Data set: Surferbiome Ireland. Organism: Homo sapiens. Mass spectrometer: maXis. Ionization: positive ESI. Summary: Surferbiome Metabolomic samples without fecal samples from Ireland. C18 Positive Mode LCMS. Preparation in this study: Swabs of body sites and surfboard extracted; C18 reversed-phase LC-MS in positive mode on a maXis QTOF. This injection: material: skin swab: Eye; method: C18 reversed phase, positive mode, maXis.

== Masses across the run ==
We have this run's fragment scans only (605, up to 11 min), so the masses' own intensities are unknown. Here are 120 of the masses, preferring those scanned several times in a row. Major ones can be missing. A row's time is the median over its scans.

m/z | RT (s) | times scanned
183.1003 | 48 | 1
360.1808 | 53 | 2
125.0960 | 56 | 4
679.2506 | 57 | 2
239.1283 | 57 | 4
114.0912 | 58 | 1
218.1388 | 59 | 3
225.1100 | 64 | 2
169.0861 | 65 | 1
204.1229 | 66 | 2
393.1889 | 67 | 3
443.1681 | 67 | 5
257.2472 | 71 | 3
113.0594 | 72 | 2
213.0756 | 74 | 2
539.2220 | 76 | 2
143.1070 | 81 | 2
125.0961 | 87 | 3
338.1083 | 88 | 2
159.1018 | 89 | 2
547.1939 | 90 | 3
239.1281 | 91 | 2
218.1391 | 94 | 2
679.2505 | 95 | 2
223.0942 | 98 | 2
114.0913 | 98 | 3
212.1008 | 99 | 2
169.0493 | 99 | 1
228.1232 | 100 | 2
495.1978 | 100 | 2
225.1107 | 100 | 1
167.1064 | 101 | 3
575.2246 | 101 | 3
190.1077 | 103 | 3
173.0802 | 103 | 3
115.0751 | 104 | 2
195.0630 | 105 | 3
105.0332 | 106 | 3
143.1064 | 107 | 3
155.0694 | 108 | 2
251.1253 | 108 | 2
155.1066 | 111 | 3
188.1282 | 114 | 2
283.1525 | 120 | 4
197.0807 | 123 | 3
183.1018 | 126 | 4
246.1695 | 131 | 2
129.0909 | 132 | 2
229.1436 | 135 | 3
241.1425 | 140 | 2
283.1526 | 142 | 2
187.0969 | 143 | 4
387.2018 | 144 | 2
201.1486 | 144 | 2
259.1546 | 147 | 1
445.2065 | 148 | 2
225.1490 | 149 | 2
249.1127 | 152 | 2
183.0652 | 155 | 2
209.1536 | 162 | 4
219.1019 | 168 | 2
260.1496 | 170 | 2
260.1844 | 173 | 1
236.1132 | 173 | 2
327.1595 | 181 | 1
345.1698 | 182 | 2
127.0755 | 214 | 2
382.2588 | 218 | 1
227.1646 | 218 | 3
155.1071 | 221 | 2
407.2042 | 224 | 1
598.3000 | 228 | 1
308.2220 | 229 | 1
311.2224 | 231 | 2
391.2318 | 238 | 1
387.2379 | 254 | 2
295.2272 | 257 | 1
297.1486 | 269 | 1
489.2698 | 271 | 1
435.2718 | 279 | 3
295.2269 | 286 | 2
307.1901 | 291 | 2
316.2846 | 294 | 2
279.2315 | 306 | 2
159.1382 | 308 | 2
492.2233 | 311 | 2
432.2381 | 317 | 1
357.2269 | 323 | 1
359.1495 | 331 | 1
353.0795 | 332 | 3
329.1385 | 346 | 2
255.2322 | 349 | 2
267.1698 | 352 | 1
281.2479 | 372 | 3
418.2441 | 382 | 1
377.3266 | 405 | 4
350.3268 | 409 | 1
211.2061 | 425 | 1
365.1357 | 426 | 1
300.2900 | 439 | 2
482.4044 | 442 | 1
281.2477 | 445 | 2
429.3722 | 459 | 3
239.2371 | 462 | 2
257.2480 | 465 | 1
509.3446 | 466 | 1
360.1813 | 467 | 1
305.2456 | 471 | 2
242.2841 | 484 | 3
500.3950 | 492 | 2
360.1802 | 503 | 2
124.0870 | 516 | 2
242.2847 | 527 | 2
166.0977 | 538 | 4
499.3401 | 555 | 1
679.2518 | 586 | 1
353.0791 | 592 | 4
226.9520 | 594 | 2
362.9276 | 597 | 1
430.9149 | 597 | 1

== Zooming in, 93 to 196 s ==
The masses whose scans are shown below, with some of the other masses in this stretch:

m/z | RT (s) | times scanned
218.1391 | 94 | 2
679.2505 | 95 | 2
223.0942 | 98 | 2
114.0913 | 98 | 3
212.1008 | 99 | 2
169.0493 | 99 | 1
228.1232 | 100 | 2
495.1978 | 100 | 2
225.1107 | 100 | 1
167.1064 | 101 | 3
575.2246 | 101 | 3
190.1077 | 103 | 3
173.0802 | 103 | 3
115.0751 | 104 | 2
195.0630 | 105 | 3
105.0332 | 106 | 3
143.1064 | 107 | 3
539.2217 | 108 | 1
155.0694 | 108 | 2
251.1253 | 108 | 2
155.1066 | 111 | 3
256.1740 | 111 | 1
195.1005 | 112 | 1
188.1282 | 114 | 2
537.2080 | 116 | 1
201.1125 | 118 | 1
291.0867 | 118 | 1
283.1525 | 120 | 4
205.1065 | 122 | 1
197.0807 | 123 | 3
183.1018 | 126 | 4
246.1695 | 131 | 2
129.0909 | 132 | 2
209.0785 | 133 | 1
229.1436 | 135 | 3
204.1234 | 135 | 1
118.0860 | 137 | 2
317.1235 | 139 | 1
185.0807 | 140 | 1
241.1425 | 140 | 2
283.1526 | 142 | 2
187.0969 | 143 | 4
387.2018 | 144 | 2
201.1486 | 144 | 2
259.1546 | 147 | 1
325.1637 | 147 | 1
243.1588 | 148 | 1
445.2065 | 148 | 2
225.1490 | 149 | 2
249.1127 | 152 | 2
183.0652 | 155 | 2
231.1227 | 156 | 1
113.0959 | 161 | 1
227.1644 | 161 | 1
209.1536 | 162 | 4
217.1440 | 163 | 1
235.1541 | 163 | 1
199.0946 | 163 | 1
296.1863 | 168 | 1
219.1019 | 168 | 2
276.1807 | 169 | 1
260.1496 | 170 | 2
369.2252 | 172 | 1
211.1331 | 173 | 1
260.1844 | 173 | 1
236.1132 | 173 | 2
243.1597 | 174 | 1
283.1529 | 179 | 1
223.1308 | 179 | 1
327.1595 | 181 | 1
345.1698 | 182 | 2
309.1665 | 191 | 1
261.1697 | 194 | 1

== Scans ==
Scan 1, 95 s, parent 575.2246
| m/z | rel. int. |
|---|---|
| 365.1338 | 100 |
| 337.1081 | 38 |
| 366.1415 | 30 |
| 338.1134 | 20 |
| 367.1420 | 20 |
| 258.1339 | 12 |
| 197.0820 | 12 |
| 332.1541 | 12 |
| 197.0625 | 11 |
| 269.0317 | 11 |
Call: Ion formula probably C31H36NaO9+. This scan alone may not settle the call. (p = 0.66).
Peaks: 197.0820 C10H13O4+; 337.1081 C20H17O5+; 365.1338 C20H22NaO5+; 366.1415 C20H23NaO5+•

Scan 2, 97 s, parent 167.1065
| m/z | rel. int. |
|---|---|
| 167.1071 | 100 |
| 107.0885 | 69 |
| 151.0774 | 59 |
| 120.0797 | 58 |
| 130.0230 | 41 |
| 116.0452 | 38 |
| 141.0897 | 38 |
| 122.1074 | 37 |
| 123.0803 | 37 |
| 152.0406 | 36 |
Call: No confident formula. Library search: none.

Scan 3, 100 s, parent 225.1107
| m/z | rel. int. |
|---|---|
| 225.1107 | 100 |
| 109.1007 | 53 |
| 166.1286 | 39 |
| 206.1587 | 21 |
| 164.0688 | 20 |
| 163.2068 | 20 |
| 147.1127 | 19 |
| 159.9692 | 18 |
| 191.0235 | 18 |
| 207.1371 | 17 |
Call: Low-mass fragments fit 147.1127 C6H15N2O2+, 109.1007 C8H13+. No confident formula. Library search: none.

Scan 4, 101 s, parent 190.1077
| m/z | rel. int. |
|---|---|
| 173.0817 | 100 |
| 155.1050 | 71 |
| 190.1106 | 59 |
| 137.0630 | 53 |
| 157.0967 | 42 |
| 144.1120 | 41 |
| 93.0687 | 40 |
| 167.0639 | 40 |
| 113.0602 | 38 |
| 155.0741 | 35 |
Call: Losses from the precursor: NH3 to 173.0817. Low-mass fragments fit 113.0602 C6H9O2+. No confident formula. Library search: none.

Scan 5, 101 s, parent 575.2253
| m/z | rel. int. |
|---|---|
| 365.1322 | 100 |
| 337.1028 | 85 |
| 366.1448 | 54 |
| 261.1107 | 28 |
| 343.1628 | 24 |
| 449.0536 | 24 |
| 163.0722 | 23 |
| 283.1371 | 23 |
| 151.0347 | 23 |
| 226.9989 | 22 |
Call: Ion formula probably C31H36NaO9+. This scan alone may not settle the call.

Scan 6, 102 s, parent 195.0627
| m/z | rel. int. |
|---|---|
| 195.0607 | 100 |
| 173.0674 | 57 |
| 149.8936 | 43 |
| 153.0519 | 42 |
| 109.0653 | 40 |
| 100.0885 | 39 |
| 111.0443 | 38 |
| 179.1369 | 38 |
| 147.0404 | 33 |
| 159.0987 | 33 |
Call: Losses from the precursor: C2H2O to 153.0519. Low-mass fragments fit 111.0443 C6H7O2+, 109.0653 C7H9O+. No confident formula. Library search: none.

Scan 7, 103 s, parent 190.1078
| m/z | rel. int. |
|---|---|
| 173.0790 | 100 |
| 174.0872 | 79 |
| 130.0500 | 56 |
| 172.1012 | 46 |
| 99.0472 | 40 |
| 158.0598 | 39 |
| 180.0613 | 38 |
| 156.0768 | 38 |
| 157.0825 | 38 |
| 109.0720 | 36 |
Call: Ion formula C8H16NO4+; adduct and structure open. Some main peaks are unassigned, so the spectrum may be mixed.

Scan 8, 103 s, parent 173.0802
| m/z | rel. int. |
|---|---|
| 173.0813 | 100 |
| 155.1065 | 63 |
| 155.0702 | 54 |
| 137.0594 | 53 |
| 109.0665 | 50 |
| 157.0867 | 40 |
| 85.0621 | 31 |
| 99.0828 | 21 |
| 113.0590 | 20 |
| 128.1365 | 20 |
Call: Ion formula probably C8H13O4+. This scan alone may not settle the call.

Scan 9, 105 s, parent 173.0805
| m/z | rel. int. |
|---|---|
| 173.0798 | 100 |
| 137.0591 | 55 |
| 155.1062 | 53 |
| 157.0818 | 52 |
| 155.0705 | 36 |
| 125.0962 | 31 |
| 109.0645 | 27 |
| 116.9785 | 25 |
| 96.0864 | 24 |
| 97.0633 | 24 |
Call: Likely formula C8H12O4 ([M+H]+, ion C8H13O4+). Some main peaks are unassigned, so the spectrum may be mixed.

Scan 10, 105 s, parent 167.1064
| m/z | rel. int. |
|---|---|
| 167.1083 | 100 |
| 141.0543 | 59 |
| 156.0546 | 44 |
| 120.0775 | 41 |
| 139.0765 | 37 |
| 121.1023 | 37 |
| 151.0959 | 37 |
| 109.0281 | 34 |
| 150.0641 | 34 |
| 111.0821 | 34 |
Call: No confident formula. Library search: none.

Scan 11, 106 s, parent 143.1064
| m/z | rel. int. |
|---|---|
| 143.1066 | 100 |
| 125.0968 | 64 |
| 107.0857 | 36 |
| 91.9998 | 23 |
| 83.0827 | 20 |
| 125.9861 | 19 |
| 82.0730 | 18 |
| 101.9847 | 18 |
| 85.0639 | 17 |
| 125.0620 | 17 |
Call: Ion formula C8H15O2+; adduct and structure open.

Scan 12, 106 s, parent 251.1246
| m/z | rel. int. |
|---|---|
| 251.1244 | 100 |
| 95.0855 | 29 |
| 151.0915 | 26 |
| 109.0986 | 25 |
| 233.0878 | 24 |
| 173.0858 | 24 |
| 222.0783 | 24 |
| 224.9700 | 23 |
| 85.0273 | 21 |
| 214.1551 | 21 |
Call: Ion formula probably C12H20NaO4+. This scan alone may not settle the call. Some main peaks are unassigned, so the spectrum may be mixed.

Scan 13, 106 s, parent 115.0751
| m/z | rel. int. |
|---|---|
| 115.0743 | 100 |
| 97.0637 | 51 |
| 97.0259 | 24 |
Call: Ion formula C6H11O2+; adduct and structure open. This scan alone may not settle the call.

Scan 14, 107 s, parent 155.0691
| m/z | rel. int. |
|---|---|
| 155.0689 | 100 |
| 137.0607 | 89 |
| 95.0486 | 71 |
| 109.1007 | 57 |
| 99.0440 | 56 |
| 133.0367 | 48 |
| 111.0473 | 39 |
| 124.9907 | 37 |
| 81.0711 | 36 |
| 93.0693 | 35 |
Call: Losses from the precursor: C2H4O2 to 95.0486. Low-mass fragments fit 93.0693 C7H9+. No confident formula. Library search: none.

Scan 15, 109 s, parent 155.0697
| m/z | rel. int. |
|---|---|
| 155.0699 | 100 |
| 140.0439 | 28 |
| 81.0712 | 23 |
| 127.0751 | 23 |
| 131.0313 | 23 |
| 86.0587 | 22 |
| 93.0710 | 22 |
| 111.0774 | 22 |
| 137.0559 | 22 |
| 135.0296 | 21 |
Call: Ion formula C8H11O3+; adduct and structure open. This scan alone may not settle the call.

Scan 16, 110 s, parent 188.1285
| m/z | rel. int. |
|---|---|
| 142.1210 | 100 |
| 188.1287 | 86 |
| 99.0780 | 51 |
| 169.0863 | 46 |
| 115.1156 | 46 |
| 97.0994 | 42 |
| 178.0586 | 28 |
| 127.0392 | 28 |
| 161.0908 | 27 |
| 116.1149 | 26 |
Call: Likely formula C9H17NO3 ([M+H]+, ion C9H18NO3+). Some main peaks are unassigned, so the spectrum may be mixed.

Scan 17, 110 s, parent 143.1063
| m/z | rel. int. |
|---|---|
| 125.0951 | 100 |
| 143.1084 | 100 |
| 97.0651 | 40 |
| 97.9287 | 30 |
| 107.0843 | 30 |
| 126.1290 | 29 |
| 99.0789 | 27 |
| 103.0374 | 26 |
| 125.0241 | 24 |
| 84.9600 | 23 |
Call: Losses from the precursor: H2O to 125.0951, 2 H2O to 107.0843, C2H6O to 97.0651. Low-mass fragments fit 97.0651 C6H9O+. No confident formula. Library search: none.

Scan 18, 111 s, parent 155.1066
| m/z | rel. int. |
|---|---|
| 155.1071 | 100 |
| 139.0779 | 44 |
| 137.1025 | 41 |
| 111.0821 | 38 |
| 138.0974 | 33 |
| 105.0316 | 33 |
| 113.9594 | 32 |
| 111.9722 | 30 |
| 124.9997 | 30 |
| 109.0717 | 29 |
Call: Ion formula probably C9H15O2+. This scan alone may not settle the call. Some main peaks are unassigned, so the spectrum may be mixed.

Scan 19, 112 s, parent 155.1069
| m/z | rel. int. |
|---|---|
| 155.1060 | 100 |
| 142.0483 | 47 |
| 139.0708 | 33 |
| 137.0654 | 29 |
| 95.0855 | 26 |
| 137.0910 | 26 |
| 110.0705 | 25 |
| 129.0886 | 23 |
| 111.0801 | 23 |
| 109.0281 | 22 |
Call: Ion formula probably C9H15O2+.

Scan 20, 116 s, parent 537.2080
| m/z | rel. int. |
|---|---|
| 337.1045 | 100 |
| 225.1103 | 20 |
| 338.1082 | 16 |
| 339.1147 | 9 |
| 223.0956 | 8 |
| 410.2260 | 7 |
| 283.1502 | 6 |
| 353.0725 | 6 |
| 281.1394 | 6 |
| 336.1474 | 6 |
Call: No confident formula. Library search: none.

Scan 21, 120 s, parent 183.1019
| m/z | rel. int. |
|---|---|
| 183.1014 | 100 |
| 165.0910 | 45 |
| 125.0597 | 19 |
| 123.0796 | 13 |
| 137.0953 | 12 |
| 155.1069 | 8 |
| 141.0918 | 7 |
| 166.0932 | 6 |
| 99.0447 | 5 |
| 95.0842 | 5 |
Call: Ion formula C10H15O3+; adduct and structure open. May be an in-source fragment. (p = 1.00).
Peaks: 99.0447 C5H7O2+; 123.0796 C8H11O+; 125.0597 C7H9O2+; 137.0953 C9H13O+; 141.0918 C8H13O2+; 155.1069 C9H15O2+; 165.0910 C10H13O2+; 183.1014 precursor

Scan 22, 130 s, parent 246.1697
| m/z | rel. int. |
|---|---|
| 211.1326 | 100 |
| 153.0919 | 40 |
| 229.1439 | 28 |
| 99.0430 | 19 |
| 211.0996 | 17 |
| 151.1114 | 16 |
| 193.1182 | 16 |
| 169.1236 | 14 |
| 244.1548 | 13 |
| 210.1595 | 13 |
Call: Ion formula C12H24NO4+; adduct and structure open. (p = 0.95).
Peaks: 99.0430 C5H7O2+; 151.1114 C10H15O+; 153.0919 C9H13O2+; 211.1326 C12H19O3+; 229.1439 C12H21O4+

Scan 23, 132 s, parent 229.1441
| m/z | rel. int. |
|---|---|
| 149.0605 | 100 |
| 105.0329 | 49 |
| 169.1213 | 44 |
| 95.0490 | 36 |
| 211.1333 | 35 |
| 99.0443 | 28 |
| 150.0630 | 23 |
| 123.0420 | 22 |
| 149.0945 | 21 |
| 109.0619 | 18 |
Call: Ion formula C12H21O4+; adduct and structure open. (p = 0.93).
Peaks: 95.0490 C6H7O+; 99.0443 C5H7O2+; 105.0329 C7H5O+; 149.0605 C9H9O2+; 169.1213 C10H17O2+; 211.1333 C12H19O3+

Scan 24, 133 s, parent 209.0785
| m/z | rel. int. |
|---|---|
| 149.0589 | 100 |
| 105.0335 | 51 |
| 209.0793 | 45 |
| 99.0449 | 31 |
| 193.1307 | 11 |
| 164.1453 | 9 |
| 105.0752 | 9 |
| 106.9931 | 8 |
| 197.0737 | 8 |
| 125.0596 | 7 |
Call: Ion formula probably C9H14NaO4+. (p = 0.59).
Peaks: 99.0449 C5H7O2+; 105.0335 C7H5O+; 125.0596 C7H9O2+; 149.0589 C9H9O2+; 209.0793 precursor

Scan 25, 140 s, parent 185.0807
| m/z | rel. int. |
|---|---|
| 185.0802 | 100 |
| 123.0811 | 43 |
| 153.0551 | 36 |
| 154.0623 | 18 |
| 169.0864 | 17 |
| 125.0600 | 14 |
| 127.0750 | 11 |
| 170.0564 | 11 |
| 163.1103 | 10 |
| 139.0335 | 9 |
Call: Ion formula probably C9H13O4+.

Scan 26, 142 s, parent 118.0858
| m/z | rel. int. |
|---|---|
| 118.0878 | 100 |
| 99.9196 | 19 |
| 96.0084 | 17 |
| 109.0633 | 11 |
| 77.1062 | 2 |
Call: Ion formula probably C5H12NO2+. This scan alone may not settle the call.

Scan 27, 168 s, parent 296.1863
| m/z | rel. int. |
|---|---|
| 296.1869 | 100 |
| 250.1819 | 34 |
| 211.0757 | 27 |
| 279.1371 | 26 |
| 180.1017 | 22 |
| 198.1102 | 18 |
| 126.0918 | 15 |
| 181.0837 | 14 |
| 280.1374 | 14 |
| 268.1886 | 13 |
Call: Likely formula C16H25NO4 ([M+H]+, ion C16H26NO4+).

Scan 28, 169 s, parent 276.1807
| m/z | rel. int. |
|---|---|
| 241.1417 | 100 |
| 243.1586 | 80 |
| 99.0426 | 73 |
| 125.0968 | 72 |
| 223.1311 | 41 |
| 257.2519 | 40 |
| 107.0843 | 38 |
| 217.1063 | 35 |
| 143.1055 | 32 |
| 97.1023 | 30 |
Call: Ion formula probably C13H26NO5+. This spectrum alone may not be enough to confirm it.

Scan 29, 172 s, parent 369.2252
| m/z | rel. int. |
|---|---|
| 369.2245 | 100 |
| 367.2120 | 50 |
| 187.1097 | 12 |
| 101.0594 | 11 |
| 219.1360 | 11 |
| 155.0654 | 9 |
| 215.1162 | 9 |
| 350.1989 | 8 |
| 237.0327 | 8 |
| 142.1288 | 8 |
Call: No confident formula. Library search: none.

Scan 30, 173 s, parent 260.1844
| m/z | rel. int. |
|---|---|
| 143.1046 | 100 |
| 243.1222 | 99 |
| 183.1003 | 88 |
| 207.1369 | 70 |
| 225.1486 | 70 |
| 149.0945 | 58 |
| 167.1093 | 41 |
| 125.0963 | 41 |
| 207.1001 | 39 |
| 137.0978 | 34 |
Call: Ion formula probably C13H26NO4+. This scan alone may not settle the call. Some main peaks are unassigned, so the spectrum may be mixed.

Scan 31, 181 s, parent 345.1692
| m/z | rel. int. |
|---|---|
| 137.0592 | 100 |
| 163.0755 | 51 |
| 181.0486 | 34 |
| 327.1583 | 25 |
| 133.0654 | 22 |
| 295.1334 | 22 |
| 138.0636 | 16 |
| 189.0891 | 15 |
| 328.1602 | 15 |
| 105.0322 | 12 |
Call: [M+H-H2O]+ of C20H26O6; best candidate, uncertain: Secoisolariciresinol, COc1cc(CC(CO)C(CO)Cc2ccc(O)c(OC)c2)ccc1O. (p = 0.56). Likely class: Dibenzylbutane lignans.
Candidates, with the chance of each: Secoisolariciresinol, COc1cc(CC(CO)C(CO)Cc2ccc(O)c(OC)c2)ccc1O as [M+H-H2O]+ 0.56; 3,4-Divanillyltetrahydrofuran, COc1cc(CC2COCC2Cc2ccc(O)c(OC)c2)ccc1O as [M+H]+ 0.20; not listed 0.24
Peaks: 133.0654 C9H9O+; 137.0592 C8H9O2+; 163.0755 C10H11O2+; 181.0486 C9H9O4+; 295.1334 C19H19O3+; 327.1583 C20H23O4+

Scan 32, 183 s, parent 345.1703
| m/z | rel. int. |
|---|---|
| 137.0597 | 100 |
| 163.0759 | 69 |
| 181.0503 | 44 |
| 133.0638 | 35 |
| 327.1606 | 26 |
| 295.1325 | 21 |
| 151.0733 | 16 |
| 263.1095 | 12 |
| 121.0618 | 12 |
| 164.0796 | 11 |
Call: Ion formula C20H25O5+; adduct and structure open. (p = 1.00).
Candidates, with the chance of each: Secoisolariciresinol, COc1cc(CC(CO)C(CO)Cc2ccc(O)c(OC)c2)ccc1O as [M+H-H2O]+ 0.18; 3,4-Divanillyltetrahydrofuran, COc1cc(CC2COCC2Cc2ccc(O)c(OC)c2)ccc1O as [M+H]+ 0.07; C=CCC1CC2(C(C)Cc3ccc(OC)c(O)c3)OCOC2=CC1=O as [M+H]+ 0.04; not listed 0.71
Peaks: 133.0638 C9H9O+; 137.0597 C8H9O2+; 163.0759 C10H11O2+; 181.0503 C9H9O4+; 295.1325 C19H19O3+; 327.1606 C20H23O4+

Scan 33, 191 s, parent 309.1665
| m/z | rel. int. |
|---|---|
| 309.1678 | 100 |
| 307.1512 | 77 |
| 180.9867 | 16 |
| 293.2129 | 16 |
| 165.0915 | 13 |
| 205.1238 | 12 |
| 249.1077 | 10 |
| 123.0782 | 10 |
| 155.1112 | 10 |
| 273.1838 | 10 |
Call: Ion formula probably C15H26NaO5+. May be an in-source fragment.

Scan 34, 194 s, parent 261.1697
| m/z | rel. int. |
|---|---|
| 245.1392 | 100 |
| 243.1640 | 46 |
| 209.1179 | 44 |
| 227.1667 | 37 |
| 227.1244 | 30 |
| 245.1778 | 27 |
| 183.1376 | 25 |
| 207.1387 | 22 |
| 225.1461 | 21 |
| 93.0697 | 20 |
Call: Ion formula probably C13H25O5+. Some main peaks are unassigned, so the spectrum may be mixed.

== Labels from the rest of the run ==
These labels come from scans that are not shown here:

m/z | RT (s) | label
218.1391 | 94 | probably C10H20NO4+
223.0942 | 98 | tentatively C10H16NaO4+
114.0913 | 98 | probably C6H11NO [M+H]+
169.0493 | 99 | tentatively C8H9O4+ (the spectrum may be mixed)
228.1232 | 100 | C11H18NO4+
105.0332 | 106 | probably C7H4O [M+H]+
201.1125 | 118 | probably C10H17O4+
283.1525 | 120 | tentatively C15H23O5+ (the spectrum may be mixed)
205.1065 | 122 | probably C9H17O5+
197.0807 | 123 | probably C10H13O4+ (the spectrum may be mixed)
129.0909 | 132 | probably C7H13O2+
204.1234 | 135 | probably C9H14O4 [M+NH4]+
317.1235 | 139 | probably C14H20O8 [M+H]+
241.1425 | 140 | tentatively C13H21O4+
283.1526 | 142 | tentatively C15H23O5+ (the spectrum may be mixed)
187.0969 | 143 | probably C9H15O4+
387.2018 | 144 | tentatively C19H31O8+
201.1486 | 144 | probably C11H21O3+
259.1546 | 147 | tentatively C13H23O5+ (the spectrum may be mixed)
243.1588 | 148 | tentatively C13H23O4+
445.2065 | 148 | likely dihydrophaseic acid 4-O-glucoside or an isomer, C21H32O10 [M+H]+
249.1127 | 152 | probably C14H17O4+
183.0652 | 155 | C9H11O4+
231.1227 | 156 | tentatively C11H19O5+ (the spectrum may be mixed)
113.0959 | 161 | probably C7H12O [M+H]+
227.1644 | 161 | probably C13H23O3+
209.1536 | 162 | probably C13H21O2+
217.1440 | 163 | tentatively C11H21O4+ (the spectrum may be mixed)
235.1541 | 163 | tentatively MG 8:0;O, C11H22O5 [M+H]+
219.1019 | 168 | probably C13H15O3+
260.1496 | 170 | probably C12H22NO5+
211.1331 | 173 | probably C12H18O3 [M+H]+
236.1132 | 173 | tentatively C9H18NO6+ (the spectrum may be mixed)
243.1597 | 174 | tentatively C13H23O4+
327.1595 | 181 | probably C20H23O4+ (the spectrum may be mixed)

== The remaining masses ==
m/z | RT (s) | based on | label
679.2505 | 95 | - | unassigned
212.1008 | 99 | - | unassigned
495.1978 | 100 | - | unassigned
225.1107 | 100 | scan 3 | unassigned
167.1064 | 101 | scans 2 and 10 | unassigned
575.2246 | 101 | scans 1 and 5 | tentatively C31H36NaO9+
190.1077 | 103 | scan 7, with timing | probably [M+NH4]+ of the molecule that gives 173.0802 (C8H12O4)
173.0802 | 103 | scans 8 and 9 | probably C8H12O4 [M+H]+ (the spectrum may be mixed)
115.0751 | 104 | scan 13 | probably C6H11O2+
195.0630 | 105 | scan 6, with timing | probably [M+Na]+ of the molecule that gives 173.0802 (C8H12O4)
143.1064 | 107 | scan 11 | probably C8H15O2+
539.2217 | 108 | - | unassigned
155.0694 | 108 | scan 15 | probably C8H11O3+
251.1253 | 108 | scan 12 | tentatively C12H20NaO4+ (the spectrum may be mixed)
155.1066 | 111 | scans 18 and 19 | tentatively C9H15O2+ (the spectrum may be mixed)
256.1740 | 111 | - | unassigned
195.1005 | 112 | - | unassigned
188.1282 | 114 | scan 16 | probably C9H17NO3 [M+H]+ (the spectrum may be mixed)
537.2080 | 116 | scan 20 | unassigned
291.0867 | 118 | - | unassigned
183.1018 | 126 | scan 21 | C10H15O3+
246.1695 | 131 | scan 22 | C12H24NO4+
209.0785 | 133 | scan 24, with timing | probably [M+Na]+ of the molecule that gives 204.1234 (C9H14O4)
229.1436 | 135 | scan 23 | C12H21O4+
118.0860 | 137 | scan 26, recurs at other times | tentatively C5H12NO2+ (perhaps background, or a peak's tail)
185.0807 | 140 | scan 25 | tentatively C9H13O4+
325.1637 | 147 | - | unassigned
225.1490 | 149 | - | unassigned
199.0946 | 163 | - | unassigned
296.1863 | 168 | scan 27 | probably C16H25NO4 [M+H]+
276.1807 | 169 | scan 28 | tentatively C13H26NO5+
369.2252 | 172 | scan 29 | unassigned
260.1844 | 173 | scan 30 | tentatively C13H26NO4+ (the spectrum may be mixed)
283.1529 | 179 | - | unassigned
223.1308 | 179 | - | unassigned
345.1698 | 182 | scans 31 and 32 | tentatively Secoisolariciresinol, C20H26O6 [M+H-H2O]+
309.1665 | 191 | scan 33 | tentatively C15H26NaO5+
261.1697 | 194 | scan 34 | tentatively C13H25O5+ (the spectrum may be mixed)

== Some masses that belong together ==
- At 103 s, 3 masses probably come from one molecule, C8H12O4: 173.0802 [M+H]+, 195.0630 [M+Na]+ and 190.1077 [M+NH4]+.
- At 135 s, 2 masses probably come from one molecule, C9H14O4: 204.1234 [M+NH4]+ and 209.0785 [M+Na]+.